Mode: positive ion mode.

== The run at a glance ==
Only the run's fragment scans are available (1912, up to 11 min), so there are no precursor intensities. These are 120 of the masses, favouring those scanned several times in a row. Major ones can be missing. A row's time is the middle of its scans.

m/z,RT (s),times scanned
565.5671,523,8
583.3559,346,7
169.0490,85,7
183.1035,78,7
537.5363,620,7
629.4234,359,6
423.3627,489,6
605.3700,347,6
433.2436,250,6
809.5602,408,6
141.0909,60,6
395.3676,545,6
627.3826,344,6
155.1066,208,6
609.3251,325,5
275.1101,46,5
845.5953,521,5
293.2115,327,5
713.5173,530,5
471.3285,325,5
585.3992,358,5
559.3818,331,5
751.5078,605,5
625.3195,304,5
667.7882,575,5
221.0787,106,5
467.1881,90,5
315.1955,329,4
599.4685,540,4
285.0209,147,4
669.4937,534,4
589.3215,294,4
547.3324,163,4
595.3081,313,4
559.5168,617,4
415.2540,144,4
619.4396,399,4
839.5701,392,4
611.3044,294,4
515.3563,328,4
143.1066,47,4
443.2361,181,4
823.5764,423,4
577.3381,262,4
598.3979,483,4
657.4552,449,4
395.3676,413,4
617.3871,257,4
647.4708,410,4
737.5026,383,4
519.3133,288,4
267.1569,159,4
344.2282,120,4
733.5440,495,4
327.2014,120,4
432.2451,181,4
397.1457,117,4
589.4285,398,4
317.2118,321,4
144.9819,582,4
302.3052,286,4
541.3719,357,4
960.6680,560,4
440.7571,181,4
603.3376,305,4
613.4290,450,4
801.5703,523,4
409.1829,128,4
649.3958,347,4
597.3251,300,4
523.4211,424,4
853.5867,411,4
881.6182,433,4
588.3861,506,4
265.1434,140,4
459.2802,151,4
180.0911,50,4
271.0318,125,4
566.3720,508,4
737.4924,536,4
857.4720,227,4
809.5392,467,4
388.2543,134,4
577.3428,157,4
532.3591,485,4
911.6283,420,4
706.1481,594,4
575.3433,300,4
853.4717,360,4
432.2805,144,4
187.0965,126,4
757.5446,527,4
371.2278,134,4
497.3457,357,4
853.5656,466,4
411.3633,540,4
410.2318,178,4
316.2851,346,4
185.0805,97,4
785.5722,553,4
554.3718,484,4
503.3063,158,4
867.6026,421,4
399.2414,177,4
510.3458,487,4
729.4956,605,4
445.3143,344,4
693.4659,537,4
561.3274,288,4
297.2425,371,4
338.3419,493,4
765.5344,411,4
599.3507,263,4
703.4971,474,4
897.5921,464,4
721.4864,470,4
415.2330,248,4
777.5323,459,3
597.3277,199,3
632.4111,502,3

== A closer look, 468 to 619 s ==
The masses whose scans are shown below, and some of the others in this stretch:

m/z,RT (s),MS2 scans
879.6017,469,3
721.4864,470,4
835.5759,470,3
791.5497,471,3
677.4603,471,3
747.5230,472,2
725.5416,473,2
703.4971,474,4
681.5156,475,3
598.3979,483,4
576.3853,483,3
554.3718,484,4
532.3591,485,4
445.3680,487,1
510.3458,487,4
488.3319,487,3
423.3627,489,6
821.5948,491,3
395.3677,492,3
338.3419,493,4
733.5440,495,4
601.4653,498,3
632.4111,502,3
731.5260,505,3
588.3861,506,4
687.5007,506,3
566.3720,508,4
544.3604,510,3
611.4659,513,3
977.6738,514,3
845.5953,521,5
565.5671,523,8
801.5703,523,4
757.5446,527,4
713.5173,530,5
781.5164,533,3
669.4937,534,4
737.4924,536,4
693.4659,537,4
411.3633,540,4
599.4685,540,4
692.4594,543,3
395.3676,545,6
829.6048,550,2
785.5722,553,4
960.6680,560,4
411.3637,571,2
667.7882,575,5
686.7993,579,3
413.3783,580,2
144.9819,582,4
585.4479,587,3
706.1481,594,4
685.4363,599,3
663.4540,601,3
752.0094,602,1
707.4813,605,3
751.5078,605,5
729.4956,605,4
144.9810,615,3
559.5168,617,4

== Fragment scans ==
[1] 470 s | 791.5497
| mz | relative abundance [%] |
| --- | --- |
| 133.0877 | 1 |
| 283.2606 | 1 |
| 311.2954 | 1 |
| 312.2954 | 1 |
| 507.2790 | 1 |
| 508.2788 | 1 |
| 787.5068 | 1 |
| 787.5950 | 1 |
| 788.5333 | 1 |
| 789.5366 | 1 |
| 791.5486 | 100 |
Ion formula probably C40H80NaO13+. This ion alone may not settle the call.

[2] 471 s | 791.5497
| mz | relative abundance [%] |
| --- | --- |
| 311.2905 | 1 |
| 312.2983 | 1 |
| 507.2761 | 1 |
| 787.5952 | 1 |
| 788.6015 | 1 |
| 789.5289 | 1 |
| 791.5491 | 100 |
Ion formula probably C40H80NaO13+. This ion alone may not settle the call.

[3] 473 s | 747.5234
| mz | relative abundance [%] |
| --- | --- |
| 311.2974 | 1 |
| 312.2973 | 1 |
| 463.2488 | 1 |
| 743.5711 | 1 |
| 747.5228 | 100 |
Tentatively CCCCCCCCCCCCCCCCCC(=O)OCCOCCOCCOCCOCCOCCOCCOCCOCCOCCO or a related isomer (C38H76O12, [M+Na]+).

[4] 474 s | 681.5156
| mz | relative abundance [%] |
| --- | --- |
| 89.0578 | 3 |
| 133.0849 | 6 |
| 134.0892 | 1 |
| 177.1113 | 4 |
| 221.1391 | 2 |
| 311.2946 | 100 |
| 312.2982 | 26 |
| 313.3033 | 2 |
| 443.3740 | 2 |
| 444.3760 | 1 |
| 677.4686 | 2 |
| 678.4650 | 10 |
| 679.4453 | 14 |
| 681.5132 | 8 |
Ion C36H73O11+, likely [M+H]+ of C36H72O11; structure open. This scan alone may not settle the call. Confidence 0.77.
Assigned peaks:
- 681.5132: C36H73O11+ precursor
- 311.2946: C20H39O2+
- 133.0849: C6H13O3+
Chance of each structure for C36H72O11 [M+H]+:
- CCCCCCCCCCCCCCCCCC(=O)OCCOCCOCCOCCOCCOCCOCCOCCOCCO (28%)
- something else (72%)

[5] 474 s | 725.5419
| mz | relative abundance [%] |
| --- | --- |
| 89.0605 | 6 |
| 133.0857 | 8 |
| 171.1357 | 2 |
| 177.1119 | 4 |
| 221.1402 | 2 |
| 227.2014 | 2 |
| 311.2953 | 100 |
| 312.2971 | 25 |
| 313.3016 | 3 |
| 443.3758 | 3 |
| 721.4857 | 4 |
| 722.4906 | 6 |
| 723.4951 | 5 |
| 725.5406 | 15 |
Appears at about the same time as scan 3, and the two masses fit one molecule, C38H76O12, as [M+Na]+ there and [M+H]+ here. That would make the ion C38H77O12+.
Assigned peaks:
- 725.5406: C38H77O12+ precursor
- 311.2953: C20H39O2+
- 177.1119: C8H17O4+
- 133.0857: C6H13O3+
- 89.0605: C4H9O2+

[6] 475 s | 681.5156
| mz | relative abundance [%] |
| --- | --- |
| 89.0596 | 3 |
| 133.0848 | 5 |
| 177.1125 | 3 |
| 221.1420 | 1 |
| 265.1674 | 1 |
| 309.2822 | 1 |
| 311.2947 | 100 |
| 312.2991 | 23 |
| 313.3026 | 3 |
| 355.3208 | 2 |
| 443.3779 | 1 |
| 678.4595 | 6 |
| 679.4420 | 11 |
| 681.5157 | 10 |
Ion C36H73O11+, likely [M+H]+ of C36H72O11; structure open. This scan alone may not settle the call. Confidence 0.77.
Assigned peaks:
- 311.2947: C20H39O2+
- 133.0848: C6H13O3+
Chance of each structure for C36H72O11 [M+H]+:
- CCCCCCCCCCCCCCCCCC(=O)OCCOCCOCCOCCOCCOCCOCCOCCOCCO (28%)
- something else (72%)

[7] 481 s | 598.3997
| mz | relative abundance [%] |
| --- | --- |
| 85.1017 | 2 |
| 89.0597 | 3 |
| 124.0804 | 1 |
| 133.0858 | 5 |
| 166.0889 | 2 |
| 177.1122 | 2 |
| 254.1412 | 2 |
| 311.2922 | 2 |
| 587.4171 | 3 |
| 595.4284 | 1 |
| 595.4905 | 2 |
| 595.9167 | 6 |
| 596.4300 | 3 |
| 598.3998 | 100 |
Fragments with one fitting formula: 133.0858 C6H13O3+, 89.0597 C4H9O2+, 85.1017 C6H13+. Often a marker: 133.0858 (polyethylene glycol unit), 89.0597 (polyethylene glycol unit); isomers are possible.

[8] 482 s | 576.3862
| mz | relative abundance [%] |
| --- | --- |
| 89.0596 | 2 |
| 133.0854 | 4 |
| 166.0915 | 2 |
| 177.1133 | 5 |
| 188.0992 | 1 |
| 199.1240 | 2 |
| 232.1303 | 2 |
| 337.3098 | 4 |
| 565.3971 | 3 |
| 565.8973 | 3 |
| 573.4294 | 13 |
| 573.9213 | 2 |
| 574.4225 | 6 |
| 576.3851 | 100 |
Fragments with one fitting formula: 89.0596 C4H9O2+.

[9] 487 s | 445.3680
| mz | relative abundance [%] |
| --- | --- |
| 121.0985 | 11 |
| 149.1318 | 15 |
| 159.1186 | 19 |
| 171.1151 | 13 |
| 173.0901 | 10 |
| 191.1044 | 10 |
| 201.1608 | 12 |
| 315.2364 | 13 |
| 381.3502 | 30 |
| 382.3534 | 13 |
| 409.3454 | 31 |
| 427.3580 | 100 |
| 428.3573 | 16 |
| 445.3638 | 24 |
Ion formula C29H49O3+; adduct and structure open. Confidence 0.98.
Assigned peaks:
- 445.3638: C29H49O3+ precursor
- 427.3580: C29H47O2+ (H2O lost)
- 409.3454: C29H45O+ (2 H2O lost)
- 381.3502: C28H45+ (CH2O2 + H2O lost)
- 149.1318: C11H17+

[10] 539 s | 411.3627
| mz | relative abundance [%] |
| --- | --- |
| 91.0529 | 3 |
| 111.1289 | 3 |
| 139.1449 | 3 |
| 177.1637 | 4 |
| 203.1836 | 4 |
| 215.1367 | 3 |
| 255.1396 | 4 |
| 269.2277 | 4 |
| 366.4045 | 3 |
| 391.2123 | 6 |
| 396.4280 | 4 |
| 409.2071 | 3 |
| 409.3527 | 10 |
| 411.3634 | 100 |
Ion formula probably C29H47O+. This scan alone may not settle the call.

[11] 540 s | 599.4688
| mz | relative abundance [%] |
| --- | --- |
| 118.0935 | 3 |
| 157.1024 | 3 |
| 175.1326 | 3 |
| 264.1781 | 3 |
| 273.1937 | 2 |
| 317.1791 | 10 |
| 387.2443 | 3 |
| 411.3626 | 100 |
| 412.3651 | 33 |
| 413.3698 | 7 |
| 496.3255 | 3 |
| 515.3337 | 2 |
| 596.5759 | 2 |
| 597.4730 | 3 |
Ion formula C38H63O5+; adduct and structure open. This scan alone may not settle the call. Confidence 0.92.
Assigned peaks:
- 411.3626: C29H47O+

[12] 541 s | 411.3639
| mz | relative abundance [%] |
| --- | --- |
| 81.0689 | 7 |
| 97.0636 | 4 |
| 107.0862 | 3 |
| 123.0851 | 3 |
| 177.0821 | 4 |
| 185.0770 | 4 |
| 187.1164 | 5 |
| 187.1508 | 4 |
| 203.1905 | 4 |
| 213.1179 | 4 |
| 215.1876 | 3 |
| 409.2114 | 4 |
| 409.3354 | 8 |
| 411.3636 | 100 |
Ion formula probably C29H47O+. This scan alone may not settle the call.

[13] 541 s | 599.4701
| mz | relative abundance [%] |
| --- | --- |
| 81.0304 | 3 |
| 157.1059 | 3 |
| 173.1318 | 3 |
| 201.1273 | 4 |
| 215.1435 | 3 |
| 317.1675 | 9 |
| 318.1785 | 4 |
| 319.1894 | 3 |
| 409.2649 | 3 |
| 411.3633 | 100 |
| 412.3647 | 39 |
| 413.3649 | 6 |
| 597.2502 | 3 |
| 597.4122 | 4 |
Ion formula C38H63O5+; adduct and structure open. This scan alone may not settle the call. Confidence 0.90.
Assigned peaks:
- 411.3633: C29H47O+
- 201.1273: C14H17O+

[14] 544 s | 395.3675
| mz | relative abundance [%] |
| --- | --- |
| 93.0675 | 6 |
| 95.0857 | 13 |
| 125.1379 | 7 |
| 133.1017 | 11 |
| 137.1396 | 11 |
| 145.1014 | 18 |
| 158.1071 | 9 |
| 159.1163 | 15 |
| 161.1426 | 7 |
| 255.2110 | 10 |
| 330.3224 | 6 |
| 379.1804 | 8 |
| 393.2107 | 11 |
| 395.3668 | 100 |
Ion formula probably C29H47+.

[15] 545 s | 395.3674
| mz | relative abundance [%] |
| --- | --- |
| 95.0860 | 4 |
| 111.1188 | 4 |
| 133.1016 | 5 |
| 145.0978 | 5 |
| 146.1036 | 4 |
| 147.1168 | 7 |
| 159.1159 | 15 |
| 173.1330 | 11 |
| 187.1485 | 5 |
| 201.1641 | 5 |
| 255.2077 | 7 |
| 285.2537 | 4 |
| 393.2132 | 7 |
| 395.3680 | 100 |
Ion formula probably C29H47+.

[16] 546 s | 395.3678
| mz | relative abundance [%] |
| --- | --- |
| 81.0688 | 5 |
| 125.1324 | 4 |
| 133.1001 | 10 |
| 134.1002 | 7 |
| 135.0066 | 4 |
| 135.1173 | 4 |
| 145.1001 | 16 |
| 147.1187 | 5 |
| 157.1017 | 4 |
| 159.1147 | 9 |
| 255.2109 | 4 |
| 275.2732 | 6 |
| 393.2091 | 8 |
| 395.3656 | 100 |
Ion formula C29H47+; adduct and structure open. This scan alone may not settle the call.

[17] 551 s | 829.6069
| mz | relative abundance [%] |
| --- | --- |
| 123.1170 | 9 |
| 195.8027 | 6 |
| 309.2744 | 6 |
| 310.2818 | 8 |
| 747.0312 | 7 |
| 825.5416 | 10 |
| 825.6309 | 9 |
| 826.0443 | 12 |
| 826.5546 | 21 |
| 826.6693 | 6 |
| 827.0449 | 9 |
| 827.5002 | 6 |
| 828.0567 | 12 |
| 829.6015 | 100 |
Fragments with one fitting formula: 123.1170 C9H15+.

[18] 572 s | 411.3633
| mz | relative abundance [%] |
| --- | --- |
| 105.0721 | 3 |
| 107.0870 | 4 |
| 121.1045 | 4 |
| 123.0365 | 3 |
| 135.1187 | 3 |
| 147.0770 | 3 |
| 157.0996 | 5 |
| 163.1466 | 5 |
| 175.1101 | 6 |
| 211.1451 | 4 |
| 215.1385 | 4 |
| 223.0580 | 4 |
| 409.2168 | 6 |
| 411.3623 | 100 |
Ion formula probably C29H47O+. This scan alone may not settle the call.

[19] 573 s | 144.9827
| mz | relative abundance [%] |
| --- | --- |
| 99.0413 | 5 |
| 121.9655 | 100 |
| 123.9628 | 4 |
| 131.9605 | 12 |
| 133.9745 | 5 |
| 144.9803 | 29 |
Reads as inorganic or metal-containing ion. Confidence 0.80.

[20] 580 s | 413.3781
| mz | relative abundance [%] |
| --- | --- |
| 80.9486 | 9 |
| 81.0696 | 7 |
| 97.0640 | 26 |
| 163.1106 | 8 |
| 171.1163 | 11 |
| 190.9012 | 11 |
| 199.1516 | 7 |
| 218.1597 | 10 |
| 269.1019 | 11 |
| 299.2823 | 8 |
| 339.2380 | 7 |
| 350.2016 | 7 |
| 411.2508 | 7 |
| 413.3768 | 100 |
Ion formula C29H49O+; adduct and structure open.

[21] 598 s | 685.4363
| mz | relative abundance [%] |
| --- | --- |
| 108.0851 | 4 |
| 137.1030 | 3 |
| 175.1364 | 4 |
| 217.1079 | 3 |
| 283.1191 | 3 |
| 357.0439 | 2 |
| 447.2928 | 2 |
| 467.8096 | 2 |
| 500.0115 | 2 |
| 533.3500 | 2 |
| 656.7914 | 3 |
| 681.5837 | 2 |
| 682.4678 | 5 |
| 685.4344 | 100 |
Ion formula C42H63NaO4P+; adduct and structure open. This ion alone may not settle the call.

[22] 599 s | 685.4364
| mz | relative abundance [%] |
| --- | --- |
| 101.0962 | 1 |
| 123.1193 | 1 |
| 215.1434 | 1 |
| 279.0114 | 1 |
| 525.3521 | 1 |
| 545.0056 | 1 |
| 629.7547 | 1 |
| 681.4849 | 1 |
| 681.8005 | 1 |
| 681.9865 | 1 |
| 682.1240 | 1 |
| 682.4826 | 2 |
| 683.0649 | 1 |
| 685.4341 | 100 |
Ion formula C42H63NaO4P+; adduct and structure open. This ion alone may not settle the call.

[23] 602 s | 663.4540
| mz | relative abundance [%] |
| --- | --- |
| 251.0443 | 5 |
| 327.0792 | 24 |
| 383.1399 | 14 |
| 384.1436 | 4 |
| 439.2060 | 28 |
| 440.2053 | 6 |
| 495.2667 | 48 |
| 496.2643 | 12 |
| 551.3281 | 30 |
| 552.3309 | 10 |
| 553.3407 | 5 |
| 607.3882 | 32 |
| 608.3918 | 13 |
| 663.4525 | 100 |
Putatively Tris(2,4-di-tert-butylphenyl)phosphate (C42H63O4P, [M+H]+): CC(C)(C)c1ccc(OP(=O)(Oc2ccc(C(C)(C)C)cc2C(C)(C)C)Oc2ccc(C(C)(C)C)cc2C(C)(C)C)c(C(C)(C)C)c1.
Assigned peaks:
- 663.4525: C42H64O4P+ precursor
- 607.3882: C38H56O4P+ (C4H8 lost)
- 553.3407: C34H50O4P+
- 551.3281: C34H48O4P+
- 495.2667: C30H40O4P+
- 383.1399: C22H24O4P+

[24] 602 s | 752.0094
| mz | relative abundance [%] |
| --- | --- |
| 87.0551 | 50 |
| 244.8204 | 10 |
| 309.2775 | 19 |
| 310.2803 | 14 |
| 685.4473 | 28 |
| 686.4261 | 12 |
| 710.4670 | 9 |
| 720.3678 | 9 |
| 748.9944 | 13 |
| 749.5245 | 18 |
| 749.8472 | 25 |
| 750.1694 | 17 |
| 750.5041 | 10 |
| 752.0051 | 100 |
Fragments with one fitting formula: 87.0551 C3H7N2O+.

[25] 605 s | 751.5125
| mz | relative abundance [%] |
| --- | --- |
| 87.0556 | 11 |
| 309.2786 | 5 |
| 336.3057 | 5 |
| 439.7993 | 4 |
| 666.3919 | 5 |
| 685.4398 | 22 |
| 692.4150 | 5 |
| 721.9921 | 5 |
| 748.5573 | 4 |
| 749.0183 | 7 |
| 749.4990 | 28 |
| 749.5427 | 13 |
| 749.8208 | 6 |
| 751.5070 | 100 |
Ion formula probably C44H72NaO8+.

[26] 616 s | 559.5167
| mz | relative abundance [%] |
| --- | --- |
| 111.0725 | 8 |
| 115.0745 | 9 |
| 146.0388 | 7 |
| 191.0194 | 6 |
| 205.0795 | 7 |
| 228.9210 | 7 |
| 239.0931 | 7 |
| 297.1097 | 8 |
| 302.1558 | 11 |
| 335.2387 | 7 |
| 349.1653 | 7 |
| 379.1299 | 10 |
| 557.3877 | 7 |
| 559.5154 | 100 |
Ion formula probably C34H68N2NaO2+. This ion alone may not settle the call.

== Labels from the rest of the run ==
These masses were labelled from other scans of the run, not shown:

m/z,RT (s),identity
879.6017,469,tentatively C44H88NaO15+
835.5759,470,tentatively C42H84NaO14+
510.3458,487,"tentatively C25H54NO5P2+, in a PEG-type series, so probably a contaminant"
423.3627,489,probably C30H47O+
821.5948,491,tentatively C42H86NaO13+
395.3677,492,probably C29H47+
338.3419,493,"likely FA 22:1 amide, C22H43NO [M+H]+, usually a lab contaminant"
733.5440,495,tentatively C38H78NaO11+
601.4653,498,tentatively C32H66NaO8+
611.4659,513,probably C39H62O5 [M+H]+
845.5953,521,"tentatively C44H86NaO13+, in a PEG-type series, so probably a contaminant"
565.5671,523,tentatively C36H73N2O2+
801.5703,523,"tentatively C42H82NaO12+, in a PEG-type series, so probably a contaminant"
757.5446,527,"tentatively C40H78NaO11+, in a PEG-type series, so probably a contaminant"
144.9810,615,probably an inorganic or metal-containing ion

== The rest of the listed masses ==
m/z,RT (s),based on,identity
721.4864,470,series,"probably a PEG-type polymer or detergent, in a series 44.026 Da apart in neutral mass"
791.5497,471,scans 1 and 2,tentatively C40H80NaO13+
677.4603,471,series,"probably a PEG-type polymer or detergent, in a series 44.026 Da apart in neutral mass"
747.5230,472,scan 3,"tentatively CCCCCCCCCCCCCCCCCC(=O)OCCOCCOCCOCCOCCOCCOCCOCCOCCOCCO or an isomer, C38H76O12 [M+Na]+, usually a lab contaminant"
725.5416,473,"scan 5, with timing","probably [M+H]+ of the molecule that gives 747.5230 (C38H76O12), usually a lab contaminant"
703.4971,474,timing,probably [M+Na]+ of the molecule that gives 681.5156 (C36H72O11)
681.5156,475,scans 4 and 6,probably C36H72O11 [M+H]+
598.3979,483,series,"probably a PEG-type polymer or detergent, in a series 44.026 Da apart in neutral mass"
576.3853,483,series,"probably a PEG-type polymer or detergent, in a series 44.026 Da apart in neutral mass"
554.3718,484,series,"probably a PEG-type polymer or detergent, in a series 44.026 Da apart in neutral mass"
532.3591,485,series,"probably a PEG-type polymer or detergent, in a series 44.026 Da apart in neutral mass"
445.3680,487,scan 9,C29H49O3+
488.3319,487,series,"probably a PEG-type polymer or detergent, in a series 44.026 Da apart in neutral mass"
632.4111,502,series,"probably a PEG-type polymer or detergent, in a series 44.026 Da apart in neutral mass"
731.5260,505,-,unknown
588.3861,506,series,"probably a PEG-type polymer or detergent, in a series 44.026 Da apart in neutral mass"
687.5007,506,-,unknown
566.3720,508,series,"probably a PEG-type polymer or detergent, in a series 44.026 Da apart in neutral mass"
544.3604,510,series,"probably a PEG-type polymer or detergent, in a series 44.026 Da apart in neutral mass"
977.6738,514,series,"probably a PEG-type polymer or detergent, in a series 44.026 Da apart in neutral mass"
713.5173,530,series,"probably a PEG-type polymer or detergent, in a series 44.026 Da apart in neutral mass"
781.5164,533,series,"probably a PEG-type polymer or detergent, in a series 44.026 Da apart in neutral mass"
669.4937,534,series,"probably a PEG-type polymer or detergent, in a series 44.026 Da apart in neutral mass"
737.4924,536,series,"probably a PEG-type polymer or detergent, in a series 44.026 Da apart in neutral mass"
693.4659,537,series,"probably a PEG-type polymer or detergent, in a series 44.026 Da apart in neutral mass"
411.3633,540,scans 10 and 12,tentatively C29H47O+
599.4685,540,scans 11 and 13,probably C38H63O5+
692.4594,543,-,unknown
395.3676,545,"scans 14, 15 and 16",tentatively C29H47+
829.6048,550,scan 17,unknown
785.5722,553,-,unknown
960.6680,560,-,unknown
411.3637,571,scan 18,tentatively C29H47O+
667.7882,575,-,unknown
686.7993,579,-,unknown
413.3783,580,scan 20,probably C29H49O+
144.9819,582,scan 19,probably an inorganic or metal-containing ion
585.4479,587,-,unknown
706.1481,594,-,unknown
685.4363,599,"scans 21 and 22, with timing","probably [M+Na]+ of the molecule that gives 663.4540 (putatively Tris(2,4-di-tert-butylphenyl)phosphate), usually a lab contaminant"
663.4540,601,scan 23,"putatively Tris(2,4-di-tert-butylphenyl)phosphate, C42H63O4P [M+H]+, usually a lab contaminant"
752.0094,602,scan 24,unknown
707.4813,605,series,"probably a PEG-type polymer or detergent, in a series 44.026 Da apart in neutral mass"
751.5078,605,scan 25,"tentatively C44H72NaO8+, in a PEG-type series, so probably a contaminant"
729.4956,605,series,"probably a PEG-type polymer or detergent, in a series 44.026 Da apart in neutral mass"
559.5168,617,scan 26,tentatively C34H68N2NaO2+

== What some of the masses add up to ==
- At 472 s, 2 masses probably come from one molecule, tentatively CCCCCCCCCCCCCCCCCC(=O)OCCOCCOCCOCCOCCOCCOCCOCCOCCOCCO or an isomer (C38H76O12), usually a lab contaminant: 747.5230 [M+Na]+ and 725.5416 [M+H]+.
- At 475 s, 2 masses probably come from one molecule, C36H72O11: 681.5156 [M+H]+ and 703.4971 [M+Na]+.
- At 601 s, 2 masses probably come from one molecule, putatively Tris(2,4-di-tert-butylphenyl)phosphate (C42H63O4P), usually a lab contaminant: 663.4540 [M+H]+ and 685.4363 [M+Na]+.